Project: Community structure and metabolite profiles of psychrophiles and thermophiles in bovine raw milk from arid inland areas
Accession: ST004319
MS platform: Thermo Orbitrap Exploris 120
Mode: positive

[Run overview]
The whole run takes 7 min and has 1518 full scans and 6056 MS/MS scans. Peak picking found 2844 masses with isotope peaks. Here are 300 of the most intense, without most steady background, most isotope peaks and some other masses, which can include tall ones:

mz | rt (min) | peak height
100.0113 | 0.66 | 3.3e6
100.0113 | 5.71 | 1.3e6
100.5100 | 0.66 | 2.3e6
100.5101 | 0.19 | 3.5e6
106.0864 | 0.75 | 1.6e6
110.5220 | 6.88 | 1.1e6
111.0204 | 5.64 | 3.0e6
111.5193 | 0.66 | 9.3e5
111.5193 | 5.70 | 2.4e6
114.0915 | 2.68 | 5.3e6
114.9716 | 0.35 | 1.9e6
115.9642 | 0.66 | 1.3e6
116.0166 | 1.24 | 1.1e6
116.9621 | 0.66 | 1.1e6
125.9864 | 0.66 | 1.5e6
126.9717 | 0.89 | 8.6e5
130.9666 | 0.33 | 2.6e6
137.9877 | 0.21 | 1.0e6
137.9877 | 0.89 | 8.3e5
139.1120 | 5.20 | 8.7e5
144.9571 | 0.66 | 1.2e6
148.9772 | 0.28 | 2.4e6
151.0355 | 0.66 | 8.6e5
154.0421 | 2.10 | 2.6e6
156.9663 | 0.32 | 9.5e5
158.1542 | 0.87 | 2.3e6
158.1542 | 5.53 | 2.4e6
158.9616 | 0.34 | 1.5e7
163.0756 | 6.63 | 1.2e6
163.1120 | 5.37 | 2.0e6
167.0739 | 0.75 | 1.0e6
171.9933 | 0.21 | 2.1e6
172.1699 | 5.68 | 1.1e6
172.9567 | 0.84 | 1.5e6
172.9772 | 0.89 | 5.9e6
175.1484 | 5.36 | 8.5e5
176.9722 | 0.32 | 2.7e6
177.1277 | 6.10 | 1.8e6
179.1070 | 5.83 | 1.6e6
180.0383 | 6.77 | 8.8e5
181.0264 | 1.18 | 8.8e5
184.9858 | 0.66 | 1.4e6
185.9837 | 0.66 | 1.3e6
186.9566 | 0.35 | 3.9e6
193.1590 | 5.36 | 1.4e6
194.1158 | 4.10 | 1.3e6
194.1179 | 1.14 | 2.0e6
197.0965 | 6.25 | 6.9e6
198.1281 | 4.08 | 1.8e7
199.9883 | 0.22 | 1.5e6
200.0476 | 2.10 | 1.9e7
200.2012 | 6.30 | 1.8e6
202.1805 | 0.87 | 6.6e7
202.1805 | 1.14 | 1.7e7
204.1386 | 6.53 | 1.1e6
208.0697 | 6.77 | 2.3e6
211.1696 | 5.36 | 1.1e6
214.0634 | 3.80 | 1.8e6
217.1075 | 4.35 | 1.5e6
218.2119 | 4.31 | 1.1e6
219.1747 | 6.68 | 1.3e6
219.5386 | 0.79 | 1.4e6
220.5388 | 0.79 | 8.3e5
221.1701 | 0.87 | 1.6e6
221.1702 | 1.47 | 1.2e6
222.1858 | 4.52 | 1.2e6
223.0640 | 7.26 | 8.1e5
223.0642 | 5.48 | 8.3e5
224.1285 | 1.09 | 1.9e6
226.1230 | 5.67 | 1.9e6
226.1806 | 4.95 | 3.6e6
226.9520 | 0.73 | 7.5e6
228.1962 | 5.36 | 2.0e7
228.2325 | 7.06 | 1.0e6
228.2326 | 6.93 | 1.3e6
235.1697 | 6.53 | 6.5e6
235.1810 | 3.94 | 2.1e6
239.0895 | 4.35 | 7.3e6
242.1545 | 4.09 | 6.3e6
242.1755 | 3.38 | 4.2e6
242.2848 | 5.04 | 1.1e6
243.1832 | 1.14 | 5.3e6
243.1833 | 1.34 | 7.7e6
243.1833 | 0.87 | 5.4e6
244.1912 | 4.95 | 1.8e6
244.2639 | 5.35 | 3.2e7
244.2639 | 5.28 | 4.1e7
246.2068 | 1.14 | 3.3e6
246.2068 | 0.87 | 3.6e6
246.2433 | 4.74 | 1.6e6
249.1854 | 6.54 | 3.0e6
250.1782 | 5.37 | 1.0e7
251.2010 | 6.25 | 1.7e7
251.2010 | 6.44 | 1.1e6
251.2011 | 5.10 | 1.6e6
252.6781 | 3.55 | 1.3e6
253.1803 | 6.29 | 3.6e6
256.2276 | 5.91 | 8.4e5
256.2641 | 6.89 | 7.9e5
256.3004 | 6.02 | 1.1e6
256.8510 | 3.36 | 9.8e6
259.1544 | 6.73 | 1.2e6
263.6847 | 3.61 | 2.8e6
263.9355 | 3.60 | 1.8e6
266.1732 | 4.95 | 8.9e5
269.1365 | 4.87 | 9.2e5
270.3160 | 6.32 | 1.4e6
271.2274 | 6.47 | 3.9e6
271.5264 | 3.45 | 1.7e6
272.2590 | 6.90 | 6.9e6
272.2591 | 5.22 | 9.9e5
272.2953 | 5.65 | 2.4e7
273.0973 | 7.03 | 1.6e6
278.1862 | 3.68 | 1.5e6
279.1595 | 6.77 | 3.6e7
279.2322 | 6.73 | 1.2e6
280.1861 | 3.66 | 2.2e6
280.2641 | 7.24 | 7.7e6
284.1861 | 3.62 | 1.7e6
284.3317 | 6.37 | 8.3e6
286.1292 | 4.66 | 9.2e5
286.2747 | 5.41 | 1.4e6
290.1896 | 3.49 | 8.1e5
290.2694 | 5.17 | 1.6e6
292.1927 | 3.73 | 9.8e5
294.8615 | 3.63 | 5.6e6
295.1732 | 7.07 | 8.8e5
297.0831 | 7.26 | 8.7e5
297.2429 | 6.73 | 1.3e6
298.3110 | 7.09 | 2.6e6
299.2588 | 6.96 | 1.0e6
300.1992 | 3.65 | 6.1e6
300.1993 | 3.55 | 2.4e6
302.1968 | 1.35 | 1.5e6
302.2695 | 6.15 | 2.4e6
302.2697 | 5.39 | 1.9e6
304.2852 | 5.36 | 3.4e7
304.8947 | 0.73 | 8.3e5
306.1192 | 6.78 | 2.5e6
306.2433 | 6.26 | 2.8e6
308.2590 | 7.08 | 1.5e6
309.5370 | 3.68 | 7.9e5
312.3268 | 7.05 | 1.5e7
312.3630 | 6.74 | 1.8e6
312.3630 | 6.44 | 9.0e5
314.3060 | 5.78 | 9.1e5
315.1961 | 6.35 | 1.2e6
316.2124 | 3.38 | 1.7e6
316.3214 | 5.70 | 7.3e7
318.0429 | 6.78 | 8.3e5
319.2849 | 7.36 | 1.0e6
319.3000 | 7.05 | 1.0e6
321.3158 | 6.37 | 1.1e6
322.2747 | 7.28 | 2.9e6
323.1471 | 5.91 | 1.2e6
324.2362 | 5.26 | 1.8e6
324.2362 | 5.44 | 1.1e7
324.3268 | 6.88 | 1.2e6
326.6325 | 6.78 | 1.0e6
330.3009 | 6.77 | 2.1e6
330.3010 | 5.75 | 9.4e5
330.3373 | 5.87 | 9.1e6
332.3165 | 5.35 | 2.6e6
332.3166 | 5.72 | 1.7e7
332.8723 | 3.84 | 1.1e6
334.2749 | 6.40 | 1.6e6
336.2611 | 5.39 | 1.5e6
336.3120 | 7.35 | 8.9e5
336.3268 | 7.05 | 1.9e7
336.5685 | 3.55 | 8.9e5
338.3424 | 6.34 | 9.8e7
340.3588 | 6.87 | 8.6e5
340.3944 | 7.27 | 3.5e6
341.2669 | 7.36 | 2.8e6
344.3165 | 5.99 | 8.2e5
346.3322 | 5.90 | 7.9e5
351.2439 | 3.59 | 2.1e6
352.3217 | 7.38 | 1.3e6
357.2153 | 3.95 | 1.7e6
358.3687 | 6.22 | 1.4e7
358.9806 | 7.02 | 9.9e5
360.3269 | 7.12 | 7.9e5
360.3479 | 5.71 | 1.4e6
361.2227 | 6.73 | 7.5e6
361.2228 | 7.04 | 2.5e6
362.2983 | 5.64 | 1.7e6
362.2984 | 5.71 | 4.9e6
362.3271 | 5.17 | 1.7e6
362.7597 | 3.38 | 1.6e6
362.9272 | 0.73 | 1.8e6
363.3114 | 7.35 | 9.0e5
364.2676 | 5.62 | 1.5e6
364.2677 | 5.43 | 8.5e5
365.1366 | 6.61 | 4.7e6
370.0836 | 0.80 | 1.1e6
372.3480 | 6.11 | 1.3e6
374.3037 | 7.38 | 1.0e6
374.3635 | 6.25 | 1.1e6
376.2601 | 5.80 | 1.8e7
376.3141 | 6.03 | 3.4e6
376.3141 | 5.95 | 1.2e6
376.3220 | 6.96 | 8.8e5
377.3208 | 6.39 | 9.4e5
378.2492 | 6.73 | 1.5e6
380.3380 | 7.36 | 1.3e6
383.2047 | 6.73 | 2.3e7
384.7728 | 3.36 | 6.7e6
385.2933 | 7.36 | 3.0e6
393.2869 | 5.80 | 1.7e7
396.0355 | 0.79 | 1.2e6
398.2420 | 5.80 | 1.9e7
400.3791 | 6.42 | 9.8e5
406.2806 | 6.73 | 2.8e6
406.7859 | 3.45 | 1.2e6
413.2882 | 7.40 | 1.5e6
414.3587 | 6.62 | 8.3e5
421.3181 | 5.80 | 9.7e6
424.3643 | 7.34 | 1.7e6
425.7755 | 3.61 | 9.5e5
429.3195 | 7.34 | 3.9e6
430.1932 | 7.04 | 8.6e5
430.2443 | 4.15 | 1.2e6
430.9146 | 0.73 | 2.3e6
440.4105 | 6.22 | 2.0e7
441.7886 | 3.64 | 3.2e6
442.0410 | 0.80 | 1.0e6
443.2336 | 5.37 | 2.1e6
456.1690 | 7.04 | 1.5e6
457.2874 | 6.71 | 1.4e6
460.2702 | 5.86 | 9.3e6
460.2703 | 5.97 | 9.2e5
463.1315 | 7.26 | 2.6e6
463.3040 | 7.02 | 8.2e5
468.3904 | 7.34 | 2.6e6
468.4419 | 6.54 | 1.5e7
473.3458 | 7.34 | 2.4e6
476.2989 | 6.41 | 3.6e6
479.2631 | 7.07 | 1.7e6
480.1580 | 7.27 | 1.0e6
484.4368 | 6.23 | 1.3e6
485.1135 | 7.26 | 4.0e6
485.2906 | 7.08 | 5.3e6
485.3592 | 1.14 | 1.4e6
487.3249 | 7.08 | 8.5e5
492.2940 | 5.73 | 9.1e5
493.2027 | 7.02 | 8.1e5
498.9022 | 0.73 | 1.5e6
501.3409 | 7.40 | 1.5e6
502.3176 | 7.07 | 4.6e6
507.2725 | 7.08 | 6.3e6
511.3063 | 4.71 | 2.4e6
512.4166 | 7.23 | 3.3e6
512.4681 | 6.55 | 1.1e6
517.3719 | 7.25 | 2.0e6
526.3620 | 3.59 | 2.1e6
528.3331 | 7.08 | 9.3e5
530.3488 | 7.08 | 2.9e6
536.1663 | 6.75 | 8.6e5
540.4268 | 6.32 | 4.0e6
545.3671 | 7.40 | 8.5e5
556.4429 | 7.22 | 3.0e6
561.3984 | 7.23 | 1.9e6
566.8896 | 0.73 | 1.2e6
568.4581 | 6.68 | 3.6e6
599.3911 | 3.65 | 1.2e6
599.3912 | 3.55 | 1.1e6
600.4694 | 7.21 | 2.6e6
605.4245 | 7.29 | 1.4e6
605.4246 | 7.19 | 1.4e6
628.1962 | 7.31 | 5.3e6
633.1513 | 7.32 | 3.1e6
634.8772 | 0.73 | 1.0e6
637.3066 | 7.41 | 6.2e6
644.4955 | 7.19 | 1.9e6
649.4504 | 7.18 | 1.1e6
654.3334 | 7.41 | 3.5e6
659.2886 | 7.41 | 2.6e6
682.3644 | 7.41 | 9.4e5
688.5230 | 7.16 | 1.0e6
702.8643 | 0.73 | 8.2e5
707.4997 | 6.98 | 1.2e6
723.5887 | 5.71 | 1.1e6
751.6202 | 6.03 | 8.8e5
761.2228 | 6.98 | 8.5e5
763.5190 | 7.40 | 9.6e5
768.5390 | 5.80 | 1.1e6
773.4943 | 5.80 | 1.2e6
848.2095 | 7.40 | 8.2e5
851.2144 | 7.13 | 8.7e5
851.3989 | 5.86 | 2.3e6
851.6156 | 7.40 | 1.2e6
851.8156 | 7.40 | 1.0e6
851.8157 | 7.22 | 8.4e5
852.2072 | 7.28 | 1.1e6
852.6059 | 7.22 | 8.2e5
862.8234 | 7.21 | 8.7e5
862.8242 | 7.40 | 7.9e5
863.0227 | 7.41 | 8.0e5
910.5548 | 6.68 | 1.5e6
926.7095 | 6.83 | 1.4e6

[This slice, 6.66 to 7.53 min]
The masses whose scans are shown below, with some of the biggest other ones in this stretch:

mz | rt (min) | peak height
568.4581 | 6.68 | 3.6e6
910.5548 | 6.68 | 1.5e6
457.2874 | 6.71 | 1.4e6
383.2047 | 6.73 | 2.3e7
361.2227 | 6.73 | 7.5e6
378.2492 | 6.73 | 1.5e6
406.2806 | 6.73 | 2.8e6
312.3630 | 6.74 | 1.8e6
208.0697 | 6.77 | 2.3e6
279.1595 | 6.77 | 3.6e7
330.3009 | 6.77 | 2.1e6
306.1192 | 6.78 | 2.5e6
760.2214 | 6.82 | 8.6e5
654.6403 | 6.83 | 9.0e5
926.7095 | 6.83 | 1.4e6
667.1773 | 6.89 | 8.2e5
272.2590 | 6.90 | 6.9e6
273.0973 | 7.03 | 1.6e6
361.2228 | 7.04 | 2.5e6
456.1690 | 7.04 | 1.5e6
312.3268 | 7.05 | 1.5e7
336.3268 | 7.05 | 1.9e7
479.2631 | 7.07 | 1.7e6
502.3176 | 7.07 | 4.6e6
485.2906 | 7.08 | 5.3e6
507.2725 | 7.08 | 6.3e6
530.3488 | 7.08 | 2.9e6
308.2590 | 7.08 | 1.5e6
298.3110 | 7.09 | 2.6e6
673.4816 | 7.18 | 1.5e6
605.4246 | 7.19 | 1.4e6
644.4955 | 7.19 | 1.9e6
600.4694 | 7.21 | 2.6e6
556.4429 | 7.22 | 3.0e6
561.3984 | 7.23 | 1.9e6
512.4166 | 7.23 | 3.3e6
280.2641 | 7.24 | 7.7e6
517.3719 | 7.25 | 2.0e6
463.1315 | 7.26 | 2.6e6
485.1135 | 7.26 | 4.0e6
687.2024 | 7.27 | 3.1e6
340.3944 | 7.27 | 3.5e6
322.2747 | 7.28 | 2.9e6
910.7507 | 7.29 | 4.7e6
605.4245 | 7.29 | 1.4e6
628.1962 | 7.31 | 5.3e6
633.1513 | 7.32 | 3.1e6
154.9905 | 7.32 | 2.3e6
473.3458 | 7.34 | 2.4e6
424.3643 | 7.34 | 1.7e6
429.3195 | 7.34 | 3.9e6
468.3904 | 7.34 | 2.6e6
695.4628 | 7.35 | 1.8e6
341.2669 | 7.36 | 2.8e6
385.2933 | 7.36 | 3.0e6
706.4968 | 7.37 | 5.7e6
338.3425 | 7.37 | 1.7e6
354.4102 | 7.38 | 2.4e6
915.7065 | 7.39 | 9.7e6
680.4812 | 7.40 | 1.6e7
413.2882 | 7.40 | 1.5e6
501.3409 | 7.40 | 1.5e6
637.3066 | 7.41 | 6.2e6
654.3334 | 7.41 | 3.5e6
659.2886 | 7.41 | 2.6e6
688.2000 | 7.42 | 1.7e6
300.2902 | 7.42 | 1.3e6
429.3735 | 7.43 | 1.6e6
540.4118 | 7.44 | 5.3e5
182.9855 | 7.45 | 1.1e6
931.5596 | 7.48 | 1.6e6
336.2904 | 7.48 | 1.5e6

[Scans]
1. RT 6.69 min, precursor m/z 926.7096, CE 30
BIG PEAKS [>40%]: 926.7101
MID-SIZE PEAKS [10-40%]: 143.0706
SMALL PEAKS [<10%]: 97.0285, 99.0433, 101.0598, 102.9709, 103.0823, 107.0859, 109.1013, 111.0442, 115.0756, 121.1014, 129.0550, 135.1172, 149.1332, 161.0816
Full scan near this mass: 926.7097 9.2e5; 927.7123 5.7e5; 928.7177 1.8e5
No annotation.

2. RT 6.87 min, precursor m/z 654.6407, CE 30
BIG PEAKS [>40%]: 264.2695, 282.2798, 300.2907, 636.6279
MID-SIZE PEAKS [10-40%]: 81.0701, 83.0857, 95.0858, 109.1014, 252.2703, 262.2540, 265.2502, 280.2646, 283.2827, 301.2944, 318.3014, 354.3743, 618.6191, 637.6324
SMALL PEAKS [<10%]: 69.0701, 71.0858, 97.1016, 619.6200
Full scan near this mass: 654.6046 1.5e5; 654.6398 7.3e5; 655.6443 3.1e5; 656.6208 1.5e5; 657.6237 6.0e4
Probably Cer 41:0;O3, C41H83NO4, as [M+H]+.
Assigned peaks: 69.0701 = C5H9+; 71.0858 = C5H11+; 81.0701 = C6H9+; 83.0857 = C6H11+; 95.0858 = C7H11+; 97.1016 = C7H13+; 109.1014 = C8H13+; 262.2540 = C18H32N+; 264.2695 = C18H34N+; 280.2646 = C18H34NO+; 282.2798 = C18H36NO+; 300.2907 = C18H38NO2+; 318.3014 = C18H40NO3+; 354.3743 = C23H48NO+; 618.6191 = C41H80NO2+

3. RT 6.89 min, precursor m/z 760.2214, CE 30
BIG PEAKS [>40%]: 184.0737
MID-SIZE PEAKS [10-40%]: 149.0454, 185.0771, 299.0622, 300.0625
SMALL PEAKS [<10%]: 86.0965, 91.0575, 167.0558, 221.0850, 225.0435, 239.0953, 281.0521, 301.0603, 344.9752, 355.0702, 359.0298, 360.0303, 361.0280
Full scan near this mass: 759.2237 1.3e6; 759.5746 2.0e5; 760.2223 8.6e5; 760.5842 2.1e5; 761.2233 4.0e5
Reads as siloxane background ion. A better scan would help confirm this.

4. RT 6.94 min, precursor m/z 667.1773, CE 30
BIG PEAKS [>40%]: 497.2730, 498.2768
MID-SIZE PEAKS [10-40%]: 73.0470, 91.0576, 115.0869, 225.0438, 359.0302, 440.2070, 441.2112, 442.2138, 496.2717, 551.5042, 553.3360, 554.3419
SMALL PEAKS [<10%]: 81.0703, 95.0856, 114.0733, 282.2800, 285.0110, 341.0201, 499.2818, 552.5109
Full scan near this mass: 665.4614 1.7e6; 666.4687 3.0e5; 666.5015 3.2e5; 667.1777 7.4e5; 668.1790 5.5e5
No annotation.

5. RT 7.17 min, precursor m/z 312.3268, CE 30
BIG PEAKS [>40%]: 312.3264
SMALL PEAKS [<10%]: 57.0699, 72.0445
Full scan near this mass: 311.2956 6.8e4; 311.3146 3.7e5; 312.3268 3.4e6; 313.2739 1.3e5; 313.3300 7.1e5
The ion is C20H42NO+.
Assigned peaks: 57.0699 = C4H9+; 72.0445 = C3H6NO+; 312.3264 = C20H42NO+ precursor

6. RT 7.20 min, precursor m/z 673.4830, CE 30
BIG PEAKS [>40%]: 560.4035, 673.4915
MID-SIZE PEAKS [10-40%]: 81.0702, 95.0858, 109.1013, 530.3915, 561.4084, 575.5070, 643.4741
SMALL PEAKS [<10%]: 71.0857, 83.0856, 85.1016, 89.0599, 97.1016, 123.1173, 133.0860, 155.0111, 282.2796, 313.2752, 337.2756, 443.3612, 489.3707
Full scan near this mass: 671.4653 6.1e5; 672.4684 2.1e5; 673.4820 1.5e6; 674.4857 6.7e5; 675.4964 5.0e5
Mass differences fit H3PO4 to 575.5070.

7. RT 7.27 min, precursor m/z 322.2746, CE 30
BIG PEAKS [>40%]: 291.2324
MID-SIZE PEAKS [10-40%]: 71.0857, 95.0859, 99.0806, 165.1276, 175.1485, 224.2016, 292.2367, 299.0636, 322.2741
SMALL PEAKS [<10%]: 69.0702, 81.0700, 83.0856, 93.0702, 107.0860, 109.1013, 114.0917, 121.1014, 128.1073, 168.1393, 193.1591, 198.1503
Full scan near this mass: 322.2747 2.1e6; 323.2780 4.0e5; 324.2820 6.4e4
C20H36NO2+; most likely C20H35NO2 as [M+H]+. No structure assigned. Class: Fatty Acyls.
Assigned peaks: 69.0702 = C5H9+; 71.0857 = C5H11+; 81.0700 = C6H9+; 83.0856 = C6H11+; 93.0702 = C7H9+; 95.0859 = C7H11+; 99.0806 = C6H11O+; 107.0860 = C8H11+; 109.1013 = C8H13+; 114.0917 = C6H12NO+; 121.1014 = C9H13+; 128.1073 = C7H14NO+; 165.1276 = C11H17O+; 168.1393 = C10H18NO+; 175.1485 = C13H19+; 193.1591 = C13H21O+; 224.2016 = C14H26NO+; 291.2324 = C19H31O2+; 322.2741 = C20H36NO2+ precursor
Ranked candidates for C20H35NO2 [M+H]+: CCCCCc1cc(C)c(CCCCCCCCC(=O)NC)o1 (in silico) 0.10; none of these 0.90

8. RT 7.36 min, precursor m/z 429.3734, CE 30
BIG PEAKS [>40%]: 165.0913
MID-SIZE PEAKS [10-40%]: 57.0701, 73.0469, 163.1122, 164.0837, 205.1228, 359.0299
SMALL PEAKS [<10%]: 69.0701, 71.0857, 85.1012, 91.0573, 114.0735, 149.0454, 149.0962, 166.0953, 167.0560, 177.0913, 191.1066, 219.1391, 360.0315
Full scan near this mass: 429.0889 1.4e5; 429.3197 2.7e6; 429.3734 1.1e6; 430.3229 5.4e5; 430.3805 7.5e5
C29H49O2+; most likely C29H48O2 as [M+H]+. No structure assigned. Class: Prenol lipids. The spectrum may be mixed.
Assigned peaks: 57.0701 = C4H9+; 69.0701 = C5H9+; 71.0857 = C5H11+; 85.1012 = C6H13+; 149.0962 = C10H13O+; 163.1122 = C11H15O+; 164.0837 = C10H12O2+•; 165.0913 = C10H13O2+; 177.0913 = C11H13O2+; 191.1066 = C12H15O2+; 205.1228 = C13H17O2+; 219.1391 = C14H19O2+
Ranked candidates for C29H48O2 [M+H]+: CC(=CCCC(C)CCCC1(C)CCc2c(C)c(O)c(C)c(C)c2O1)CCCC(C)C 0.36; Cc1c(C)c2c(c(C)c1O)CCC(C)(CCCC(C)CCCC(C)CCC1CC1C)O2 0.04; none of these 0.60

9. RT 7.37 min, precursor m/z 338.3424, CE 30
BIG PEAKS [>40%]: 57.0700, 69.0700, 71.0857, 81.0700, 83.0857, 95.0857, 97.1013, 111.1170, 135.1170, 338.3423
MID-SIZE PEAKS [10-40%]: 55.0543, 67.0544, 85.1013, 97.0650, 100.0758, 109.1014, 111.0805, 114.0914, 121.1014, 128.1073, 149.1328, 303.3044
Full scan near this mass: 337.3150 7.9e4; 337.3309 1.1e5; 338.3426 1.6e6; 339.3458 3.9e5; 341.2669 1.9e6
FA 22:1 amide, C22H43NO, [M+H]+ (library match). Compound class: fatty acid amide.
Assigned peaks: 55.0543 = C4H7+; 57.0700 = C4H9+; 67.0544 = C5H7+; 69.0700 = C5H9+; 71.0857 = C5H11+; 81.0700 = C6H9+; 83.0857 = C6H11+; 85.1013 = C6H13+; 95.0857 = C7H11+; 97.0650 = C6H9O+; 97.1013 = C7H13+; 100.0758 = C5H10NO+; 109.1014 = C8H13+; 111.0805 = C7H11O+; 111.1170 = C8H15+; 114.0914 = C6H12NO+; 121.1014 = C9H13+; 128.1073 = C7H14NO+; 135.1170 = C10H15+; 149.1328 = C11H17+; 303.3044 = C22H39+; 338.3423 = C22H44NO+ precursor

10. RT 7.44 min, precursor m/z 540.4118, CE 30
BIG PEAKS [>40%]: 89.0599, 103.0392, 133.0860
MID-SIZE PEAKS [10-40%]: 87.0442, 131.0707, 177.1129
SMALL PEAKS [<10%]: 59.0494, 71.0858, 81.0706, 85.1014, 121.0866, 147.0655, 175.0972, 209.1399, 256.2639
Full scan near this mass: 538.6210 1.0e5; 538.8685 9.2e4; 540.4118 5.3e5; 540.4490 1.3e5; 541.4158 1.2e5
C27H58NO9+; most likely C27H54O9 as [M+NH4]+. No structure assigned. Class: Carboxylic acids and derivatives.
Assigned peaks: 59.0494 = C3H7O+; 71.0858 = C5H11+; 81.0706 = C6H9+; 85.1014 = C6H13+; 87.0442 = C4H7O2+; 89.0599 = C4H9O2+; 103.0392 = C4H7O3+; 121.0866 = C5H13O3+; 131.0707 = C6H11O3+; 133.0860 = C6H13O3+; 147.0655 = C6H11O4+; 175.0972 = C8H15O4+; 177.1129 = C8H17O4+; 256.2639 = C16H34NO+
Ranked candidates for C27H54O9 [M+NH4]+: CCCCCCCCCCCCCOCCOCCOCCOCCOCCOCCOCC(=O)O 0.13; none of these 0.87

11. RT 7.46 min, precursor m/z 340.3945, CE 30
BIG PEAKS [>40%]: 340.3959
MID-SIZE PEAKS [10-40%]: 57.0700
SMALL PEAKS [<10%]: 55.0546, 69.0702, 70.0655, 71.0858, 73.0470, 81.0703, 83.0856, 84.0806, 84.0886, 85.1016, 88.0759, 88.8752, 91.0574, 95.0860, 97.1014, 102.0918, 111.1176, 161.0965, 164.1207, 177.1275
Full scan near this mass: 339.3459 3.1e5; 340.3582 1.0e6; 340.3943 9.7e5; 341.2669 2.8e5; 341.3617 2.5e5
Unknown. The spectrum may be mixed.

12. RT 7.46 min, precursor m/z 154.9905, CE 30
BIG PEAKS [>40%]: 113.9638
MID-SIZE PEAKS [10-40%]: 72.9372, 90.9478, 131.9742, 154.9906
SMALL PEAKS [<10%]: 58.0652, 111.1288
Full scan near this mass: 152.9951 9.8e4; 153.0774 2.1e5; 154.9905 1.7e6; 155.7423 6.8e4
Reads as inorganic or metal-containing ion.

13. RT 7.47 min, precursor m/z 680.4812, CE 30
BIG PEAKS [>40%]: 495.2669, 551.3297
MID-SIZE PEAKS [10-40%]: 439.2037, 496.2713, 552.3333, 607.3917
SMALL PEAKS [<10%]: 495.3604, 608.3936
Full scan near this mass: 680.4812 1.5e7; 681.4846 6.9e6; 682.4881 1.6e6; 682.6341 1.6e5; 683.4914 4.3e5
Tentatively Tris(2,4-di-tert-butylphenyl)phosphate, CC(C)(C)c1ccc(OP(=O)(Oc2ccc(C(C)(C)C)cc2C(C)(C)C)Oc2ccc(C(C)(C)C)cc2C(C)(C)C)c(C(C)(C)C)c1 or a related isomer (C42H63O4P, [M+NH4]+).
Assigned peaks: 439.2037 = C26H32O4P+; 495.2669 = C30H40O4P+; 495.3604 = C29H52O4P+; 551.3297 = C34H48O4P+; 607.3917 = C38H56O4P+
Ranked candidates for C42H63O4P [M+NH4]+: Tris(2,4-di-tert-butylphenyl)phosphate, CC(C)(C)c1ccc(OP(=O)(Oc2ccc(C(C)(C)C)cc2C(C)(C)C)Oc2ccc(C(C)(C)C)cc2C(C)(C)C)c(C(C)(C)C)c1 0.43; tris(3,5-ditert-butylphenyl) phosphate, CC(C)(C)c1cc(OP(=O)(Oc2cc(C(C)(C)C)cc(C(C)(C)C)c2)Oc2cc(C(C)(C)C)cc(C(C)(C)C)c2)cc(C(C)(C)C)c1 0.05; none of these 0.52

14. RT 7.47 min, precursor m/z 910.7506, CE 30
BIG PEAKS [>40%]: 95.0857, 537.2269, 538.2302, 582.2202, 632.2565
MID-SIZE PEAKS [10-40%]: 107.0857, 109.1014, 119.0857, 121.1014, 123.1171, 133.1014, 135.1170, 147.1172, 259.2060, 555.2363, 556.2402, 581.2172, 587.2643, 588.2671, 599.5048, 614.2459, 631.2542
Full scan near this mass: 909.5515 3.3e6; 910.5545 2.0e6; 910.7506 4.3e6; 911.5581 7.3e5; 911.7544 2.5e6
The ion is C57H100NO7+. Some main peaks are unassigned, so the spectrum may be mixed.

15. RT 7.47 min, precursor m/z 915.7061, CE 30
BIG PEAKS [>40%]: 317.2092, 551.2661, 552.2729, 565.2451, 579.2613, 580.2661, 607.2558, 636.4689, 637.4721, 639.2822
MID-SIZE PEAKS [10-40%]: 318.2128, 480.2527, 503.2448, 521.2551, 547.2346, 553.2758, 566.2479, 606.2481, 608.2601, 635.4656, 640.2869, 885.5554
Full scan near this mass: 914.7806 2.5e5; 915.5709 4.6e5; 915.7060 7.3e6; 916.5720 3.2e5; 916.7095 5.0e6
Best ion formula, uncertain: C57H96NaO7+. A better scan would help confirm this. Some main peaks are unassigned, so the spectrum may be mixed.

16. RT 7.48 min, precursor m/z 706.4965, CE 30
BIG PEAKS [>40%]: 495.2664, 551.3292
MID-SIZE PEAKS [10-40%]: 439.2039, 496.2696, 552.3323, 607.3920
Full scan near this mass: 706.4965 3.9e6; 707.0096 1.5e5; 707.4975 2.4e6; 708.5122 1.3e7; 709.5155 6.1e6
Tentative formulas, best first: C44H69NO4P+ 0.16.

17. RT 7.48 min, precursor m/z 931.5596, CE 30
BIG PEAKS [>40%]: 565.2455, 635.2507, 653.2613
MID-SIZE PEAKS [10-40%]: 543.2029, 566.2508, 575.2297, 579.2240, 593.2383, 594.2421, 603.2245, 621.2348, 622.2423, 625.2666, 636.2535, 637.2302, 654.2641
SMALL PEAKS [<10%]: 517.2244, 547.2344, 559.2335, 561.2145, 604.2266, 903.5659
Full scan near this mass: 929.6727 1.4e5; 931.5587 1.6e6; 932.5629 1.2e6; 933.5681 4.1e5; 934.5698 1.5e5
Best ion formula, uncertain: C56H75N4O8+.
Assigned peaks: 561.2145 = C33H29N4O5+; 565.2455 = C33H33N4O5+; 566.2508 = C30H36N3O8+; 575.2297 = C34H31N4O5+; 579.2240 = C33H31N4O6+; 603.2245 = C35H31N4O6+; 621.2348 = C35H33N4O7+; 622.2423 = C35H34N4O7+•; 625.2666 = C35H37N4O7+; 635.2507 = C36H35N4O7+; 637.2302 = C35H33N4O8+; 653.2613 = C36H37N4O8+; 903.5659 = C55H75N4O7+

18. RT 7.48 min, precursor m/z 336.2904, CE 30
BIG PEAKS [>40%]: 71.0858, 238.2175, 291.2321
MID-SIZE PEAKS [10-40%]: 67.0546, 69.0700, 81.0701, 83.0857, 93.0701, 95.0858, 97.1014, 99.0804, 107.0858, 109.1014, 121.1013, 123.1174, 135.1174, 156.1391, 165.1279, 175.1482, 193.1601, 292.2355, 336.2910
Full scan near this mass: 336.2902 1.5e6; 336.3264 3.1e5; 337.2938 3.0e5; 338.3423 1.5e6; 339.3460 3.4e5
C21H38NO2+; most likely C21H37NO2 as [M+H]+. No structure assigned.
Assigned peaks: 67.0546 = C5H7+; 69.0700 = C5H9+; 71.0858 = C5H11+; 81.0701 = C6H9+; 83.0857 = C6H11+; 93.0701 = C7H9+; 95.0858 = C7H11+; 97.1014 = C7H13+; 99.0804 = C6H11O+; 107.0858 = C8H11+; 109.1014 = C8H13+; 121.1013 = C9H13+; 123.1174 = C9H15+; 135.1174 = C10H15+; 156.1391 = C9H18NO+; 165.1279 = C11H17O+; 175.1482 = C13H19+; 238.2175 = C15H28NO+; 291.2321 = C19H31O2+; 336.2910 = C21H38NO2+ precursor

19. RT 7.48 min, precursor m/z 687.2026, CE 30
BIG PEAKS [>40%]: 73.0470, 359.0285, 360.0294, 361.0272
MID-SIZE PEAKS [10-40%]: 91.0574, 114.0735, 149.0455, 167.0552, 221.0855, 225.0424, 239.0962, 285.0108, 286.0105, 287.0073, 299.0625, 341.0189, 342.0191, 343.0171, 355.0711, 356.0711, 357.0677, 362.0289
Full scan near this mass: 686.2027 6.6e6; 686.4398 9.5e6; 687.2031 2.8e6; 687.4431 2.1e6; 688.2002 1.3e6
Reads as siloxane background ion. The spectrum may be mixed.

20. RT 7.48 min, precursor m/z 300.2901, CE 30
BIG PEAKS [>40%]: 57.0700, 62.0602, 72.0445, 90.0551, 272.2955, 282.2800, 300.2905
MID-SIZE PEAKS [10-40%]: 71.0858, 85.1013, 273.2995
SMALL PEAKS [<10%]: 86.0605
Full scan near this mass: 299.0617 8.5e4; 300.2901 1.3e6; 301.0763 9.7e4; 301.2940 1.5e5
N-acylethanolamine; NAE 16:0; C18H37NO2; [M+H]+.
Assigned peaks: 57.0700 = C4H9+; 62.0602 = C2H8NO+; 71.0858 = C5H11+; 72.0445 = C3H6NO+; 85.1013 = C6H13+; 86.0605 = C4H8NO+; 90.0551 = C3H8NO2+; 272.2955 = C17H38NO+; 282.2800 = C18H36NO+; 300.2905 = C18H38NO2+ precursor

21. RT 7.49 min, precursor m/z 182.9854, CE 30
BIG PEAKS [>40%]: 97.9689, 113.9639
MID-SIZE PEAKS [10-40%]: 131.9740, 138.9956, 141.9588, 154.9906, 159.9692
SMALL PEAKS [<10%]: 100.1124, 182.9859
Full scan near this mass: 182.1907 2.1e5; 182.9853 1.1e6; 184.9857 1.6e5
Reads as inorganic or metal-containing ion.

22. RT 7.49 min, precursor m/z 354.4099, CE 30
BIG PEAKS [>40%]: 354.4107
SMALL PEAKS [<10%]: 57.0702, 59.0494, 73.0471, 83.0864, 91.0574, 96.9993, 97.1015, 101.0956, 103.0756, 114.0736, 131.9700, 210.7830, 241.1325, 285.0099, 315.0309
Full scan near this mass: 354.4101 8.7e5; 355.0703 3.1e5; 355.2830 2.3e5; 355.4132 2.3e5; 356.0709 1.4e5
Reads as siloxane background ion.

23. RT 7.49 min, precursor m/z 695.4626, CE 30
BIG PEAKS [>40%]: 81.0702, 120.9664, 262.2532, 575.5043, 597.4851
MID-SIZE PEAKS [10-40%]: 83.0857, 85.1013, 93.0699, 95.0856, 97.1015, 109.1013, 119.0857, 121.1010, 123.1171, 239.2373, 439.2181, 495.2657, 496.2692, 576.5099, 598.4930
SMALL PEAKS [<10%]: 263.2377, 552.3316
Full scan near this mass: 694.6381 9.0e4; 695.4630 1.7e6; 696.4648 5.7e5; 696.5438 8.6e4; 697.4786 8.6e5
The ion is C37H69NaO8P+.

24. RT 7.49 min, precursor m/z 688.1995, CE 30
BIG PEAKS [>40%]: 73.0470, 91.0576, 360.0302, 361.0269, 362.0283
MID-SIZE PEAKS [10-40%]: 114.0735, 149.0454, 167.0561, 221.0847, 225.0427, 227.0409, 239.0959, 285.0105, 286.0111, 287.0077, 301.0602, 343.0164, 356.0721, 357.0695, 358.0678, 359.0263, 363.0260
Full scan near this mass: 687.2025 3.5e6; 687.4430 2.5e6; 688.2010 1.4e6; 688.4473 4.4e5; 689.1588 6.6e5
Unknown. The spectrum may be mixed.

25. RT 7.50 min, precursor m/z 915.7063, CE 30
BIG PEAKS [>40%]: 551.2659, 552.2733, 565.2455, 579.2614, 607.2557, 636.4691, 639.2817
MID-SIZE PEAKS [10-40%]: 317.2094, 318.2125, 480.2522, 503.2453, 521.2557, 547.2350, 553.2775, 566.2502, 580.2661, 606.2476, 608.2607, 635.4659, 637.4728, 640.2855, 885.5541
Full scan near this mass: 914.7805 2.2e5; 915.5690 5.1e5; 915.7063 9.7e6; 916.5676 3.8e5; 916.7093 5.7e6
Best ion formula, uncertain: C57H96NaO7+. A better scan would help confirm this. Some main peaks are unassigned, so the spectrum may be mixed.

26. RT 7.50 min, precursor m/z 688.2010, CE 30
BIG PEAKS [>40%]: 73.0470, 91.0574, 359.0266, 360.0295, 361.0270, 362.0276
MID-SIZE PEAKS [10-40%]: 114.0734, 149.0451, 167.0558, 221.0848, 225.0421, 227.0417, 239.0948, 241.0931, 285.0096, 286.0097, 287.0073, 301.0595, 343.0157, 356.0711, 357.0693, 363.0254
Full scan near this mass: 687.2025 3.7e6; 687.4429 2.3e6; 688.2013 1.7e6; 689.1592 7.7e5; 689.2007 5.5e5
No confident match or formula. The spectrum may be mixed.

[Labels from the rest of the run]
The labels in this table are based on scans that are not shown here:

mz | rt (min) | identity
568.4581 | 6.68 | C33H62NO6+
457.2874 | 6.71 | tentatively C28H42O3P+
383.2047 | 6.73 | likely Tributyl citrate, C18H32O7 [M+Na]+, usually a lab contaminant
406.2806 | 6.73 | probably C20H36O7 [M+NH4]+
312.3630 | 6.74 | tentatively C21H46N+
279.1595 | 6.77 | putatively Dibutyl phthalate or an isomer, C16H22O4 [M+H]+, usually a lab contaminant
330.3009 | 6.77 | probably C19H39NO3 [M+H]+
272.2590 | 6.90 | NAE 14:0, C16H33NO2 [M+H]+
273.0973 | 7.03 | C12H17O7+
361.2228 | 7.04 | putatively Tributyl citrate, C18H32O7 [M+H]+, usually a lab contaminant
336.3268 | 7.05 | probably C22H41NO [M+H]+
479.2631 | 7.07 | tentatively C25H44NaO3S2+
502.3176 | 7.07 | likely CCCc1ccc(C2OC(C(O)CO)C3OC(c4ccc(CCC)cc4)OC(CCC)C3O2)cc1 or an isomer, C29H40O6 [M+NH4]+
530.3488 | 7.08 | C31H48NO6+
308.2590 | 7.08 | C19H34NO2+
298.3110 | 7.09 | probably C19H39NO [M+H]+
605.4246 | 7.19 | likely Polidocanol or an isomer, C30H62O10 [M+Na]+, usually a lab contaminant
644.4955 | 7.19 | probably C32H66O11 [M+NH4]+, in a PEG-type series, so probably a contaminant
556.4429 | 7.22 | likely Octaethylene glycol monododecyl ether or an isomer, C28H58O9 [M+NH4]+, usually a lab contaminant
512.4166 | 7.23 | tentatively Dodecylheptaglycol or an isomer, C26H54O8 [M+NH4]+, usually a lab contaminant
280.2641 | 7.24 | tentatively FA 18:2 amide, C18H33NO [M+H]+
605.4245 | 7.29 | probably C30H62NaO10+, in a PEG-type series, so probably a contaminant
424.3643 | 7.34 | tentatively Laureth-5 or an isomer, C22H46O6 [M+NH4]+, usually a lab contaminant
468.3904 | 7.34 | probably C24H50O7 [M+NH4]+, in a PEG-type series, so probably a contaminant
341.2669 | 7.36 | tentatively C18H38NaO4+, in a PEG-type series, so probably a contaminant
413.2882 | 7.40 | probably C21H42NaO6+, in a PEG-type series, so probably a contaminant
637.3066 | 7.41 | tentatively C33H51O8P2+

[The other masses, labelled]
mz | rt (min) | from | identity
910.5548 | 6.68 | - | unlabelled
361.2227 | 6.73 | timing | probably [M+H]+ of the molecule that gives 383.2047 (likely Tributyl citrate), usually a lab contaminant
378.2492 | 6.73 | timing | probably [M+NH4]+ of the molecule that gives 383.2047 (likely Tributyl citrate), usually a lab contaminant
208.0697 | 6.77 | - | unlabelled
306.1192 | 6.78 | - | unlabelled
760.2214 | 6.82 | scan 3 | probably a siloxane background ion
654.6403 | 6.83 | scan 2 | likely Cer 41:0;O3, C41H83NO4 [M+H]+
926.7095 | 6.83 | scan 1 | unlabelled
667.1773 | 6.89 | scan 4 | unlabelled
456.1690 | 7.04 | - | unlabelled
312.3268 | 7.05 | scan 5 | C20H42NO+
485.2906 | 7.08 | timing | probably [M+H]+ of the molecule that gives 502.3176 (C29H40O6)
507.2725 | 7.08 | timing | probably [M+Na]+ of the molecule that gives 502.3176 (C29H40O6)
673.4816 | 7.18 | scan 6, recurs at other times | unlabelled (perhaps background, or a peak's tail)
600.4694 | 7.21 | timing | probably [M+NH4]+ of the molecule that gives 605.4246 (likely Polidocanol or an isomer), usually a lab contaminant
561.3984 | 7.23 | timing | probably [M+Na]+ of the molecule that gives 556.4429 (likely Octaethylene glycol monododecyl ether or an isomer), usually a lab contaminant
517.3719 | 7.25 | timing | probably [M+Na]+ of the molecule that gives 512.4166 (tentatively Dodecylheptaglycol or an isomer), usually a lab contaminant
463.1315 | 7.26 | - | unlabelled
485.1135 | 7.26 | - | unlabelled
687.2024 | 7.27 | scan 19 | probably a siloxane background ion
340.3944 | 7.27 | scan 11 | unlabelled
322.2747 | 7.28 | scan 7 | probably C20H35NO2 [M+H]+
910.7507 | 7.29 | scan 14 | probably C57H100NO7+ (the spectrum may be mixed)
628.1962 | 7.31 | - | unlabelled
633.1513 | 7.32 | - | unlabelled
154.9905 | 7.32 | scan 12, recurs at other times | probably an inorganic or metal-containing ion (perhaps background, or a peak's tail)
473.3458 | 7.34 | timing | probably [M+Na]+ of the molecule that gives 468.3904 (C24H50O7), in a PEG-type series, so probably a contaminant
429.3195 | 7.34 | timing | probably [M+Na]+ of the molecule that gives 424.3643 (tentatively Laureth-5 or an isomer), usually a lab contaminant
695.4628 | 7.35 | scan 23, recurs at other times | probably C37H69NaO8P+ (perhaps background, or a peak's tail)
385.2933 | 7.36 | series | likely a PEG-type polymer or detergent, in a series with steps of C2H4O
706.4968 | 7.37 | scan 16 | unlabelled
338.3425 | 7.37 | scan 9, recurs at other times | putatively FA 22:1 amide, C22H43NO [M+H]+, usually a lab contaminant (perhaps background, or a peak's tail)
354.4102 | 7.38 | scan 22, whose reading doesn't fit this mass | unlabelled
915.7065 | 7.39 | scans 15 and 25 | tentatively C57H96NaO7+ (the spectrum may be mixed)
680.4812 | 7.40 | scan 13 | tentatively Tris(2,4-di-tert-butylphenyl)phosphate or an isomer, C42H63O4P [M+NH4]+, usually a lab contaminant
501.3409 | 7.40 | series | likely a PEG-type polymer or detergent, in a series with steps of C2H4O
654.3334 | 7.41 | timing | probably [M+NH4]+ of the molecule that gives 637.3066 (tentatively C33H50O8P2)
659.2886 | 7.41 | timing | probably [M+Na]+ of the molecule that gives 637.3066 (tentatively C33H50O8P2)
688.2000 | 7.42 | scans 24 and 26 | unlabelled
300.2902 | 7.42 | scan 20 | NAE 16:0, C18H37NO2 [M+H]+
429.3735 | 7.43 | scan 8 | probably C29H48O2 [M+H]+ (the spectrum may be mixed)
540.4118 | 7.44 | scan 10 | probably C27H54O9 [M+NH4]+
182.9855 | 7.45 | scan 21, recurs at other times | probably an inorganic or metal-containing ion (perhaps background, or a peak's tail)
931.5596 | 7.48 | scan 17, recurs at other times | tentatively C56H75N4O8+ (perhaps background, or a peak's tail)
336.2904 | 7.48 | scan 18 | probably C21H37NO2 [M+H]+

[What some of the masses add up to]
- At 6.73 min, 3 masses probably come from one molecule, likely Tributyl citrate (C18H32O7), usually a lab contaminant: 383.2047 [M+Na]+, 361.2227 [M+H]+ and 378.2492 [M+NH4]+.
- At 7.07 min, 3 masses probably come from one molecule, likely CCCc1ccc(C2OC(C(O)CO)C3OC(c4ccc(CCC)cc4)OC(CCC)C3O2)cc1 or an isomer (C29H40O6): 502.3176 [M+NH4]+, 485.2906 [M+H]+ and 507.2725 [M+Na]+.
- At 7.19 min, 2 masses probably come from one molecule, likely Polidocanol or an isomer (C30H62O10), usually a lab contaminant: 605.4246 [M+Na]+ and 600.4694 [M+NH4]+.
- At 7.22 min, 2 masses probably come from one molecule, likely Octaethylene glycol monododecyl ether or an isomer (C28H58O9), usually a lab contaminant: 556.4429 [M+NH4]+ and 561.3984 [M+Na]+.
- At 7.23 min, 2 masses probably come from one molecule, tentatively Dodecylheptaglycol or an isomer (C26H54O8), usually a lab contaminant: 512.4166 [M+NH4]+ and 517.3719 [M+Na]+.
- At 7.34 min, 2 masses probably come from one molecule, tentatively Laureth-5 or an isomer (C22H46O6), usually a lab contaminant: 424.3643 [M+NH4]+ and 429.3195 [M+Na]+.
- At 7.34 min, 2 masses probably come from one molecule, C24H50O7, in a PEG-type series, so probably a contaminant: 468.3904 [M+NH4]+ and 473.3458 [M+Na]+.
- At 7.41 min, 3 masses probably come from one molecule, C33H50O8P2: 637.3066 [M+H]+, 659.2886 [M+Na]+ and 654.3334 [M+NH4]+.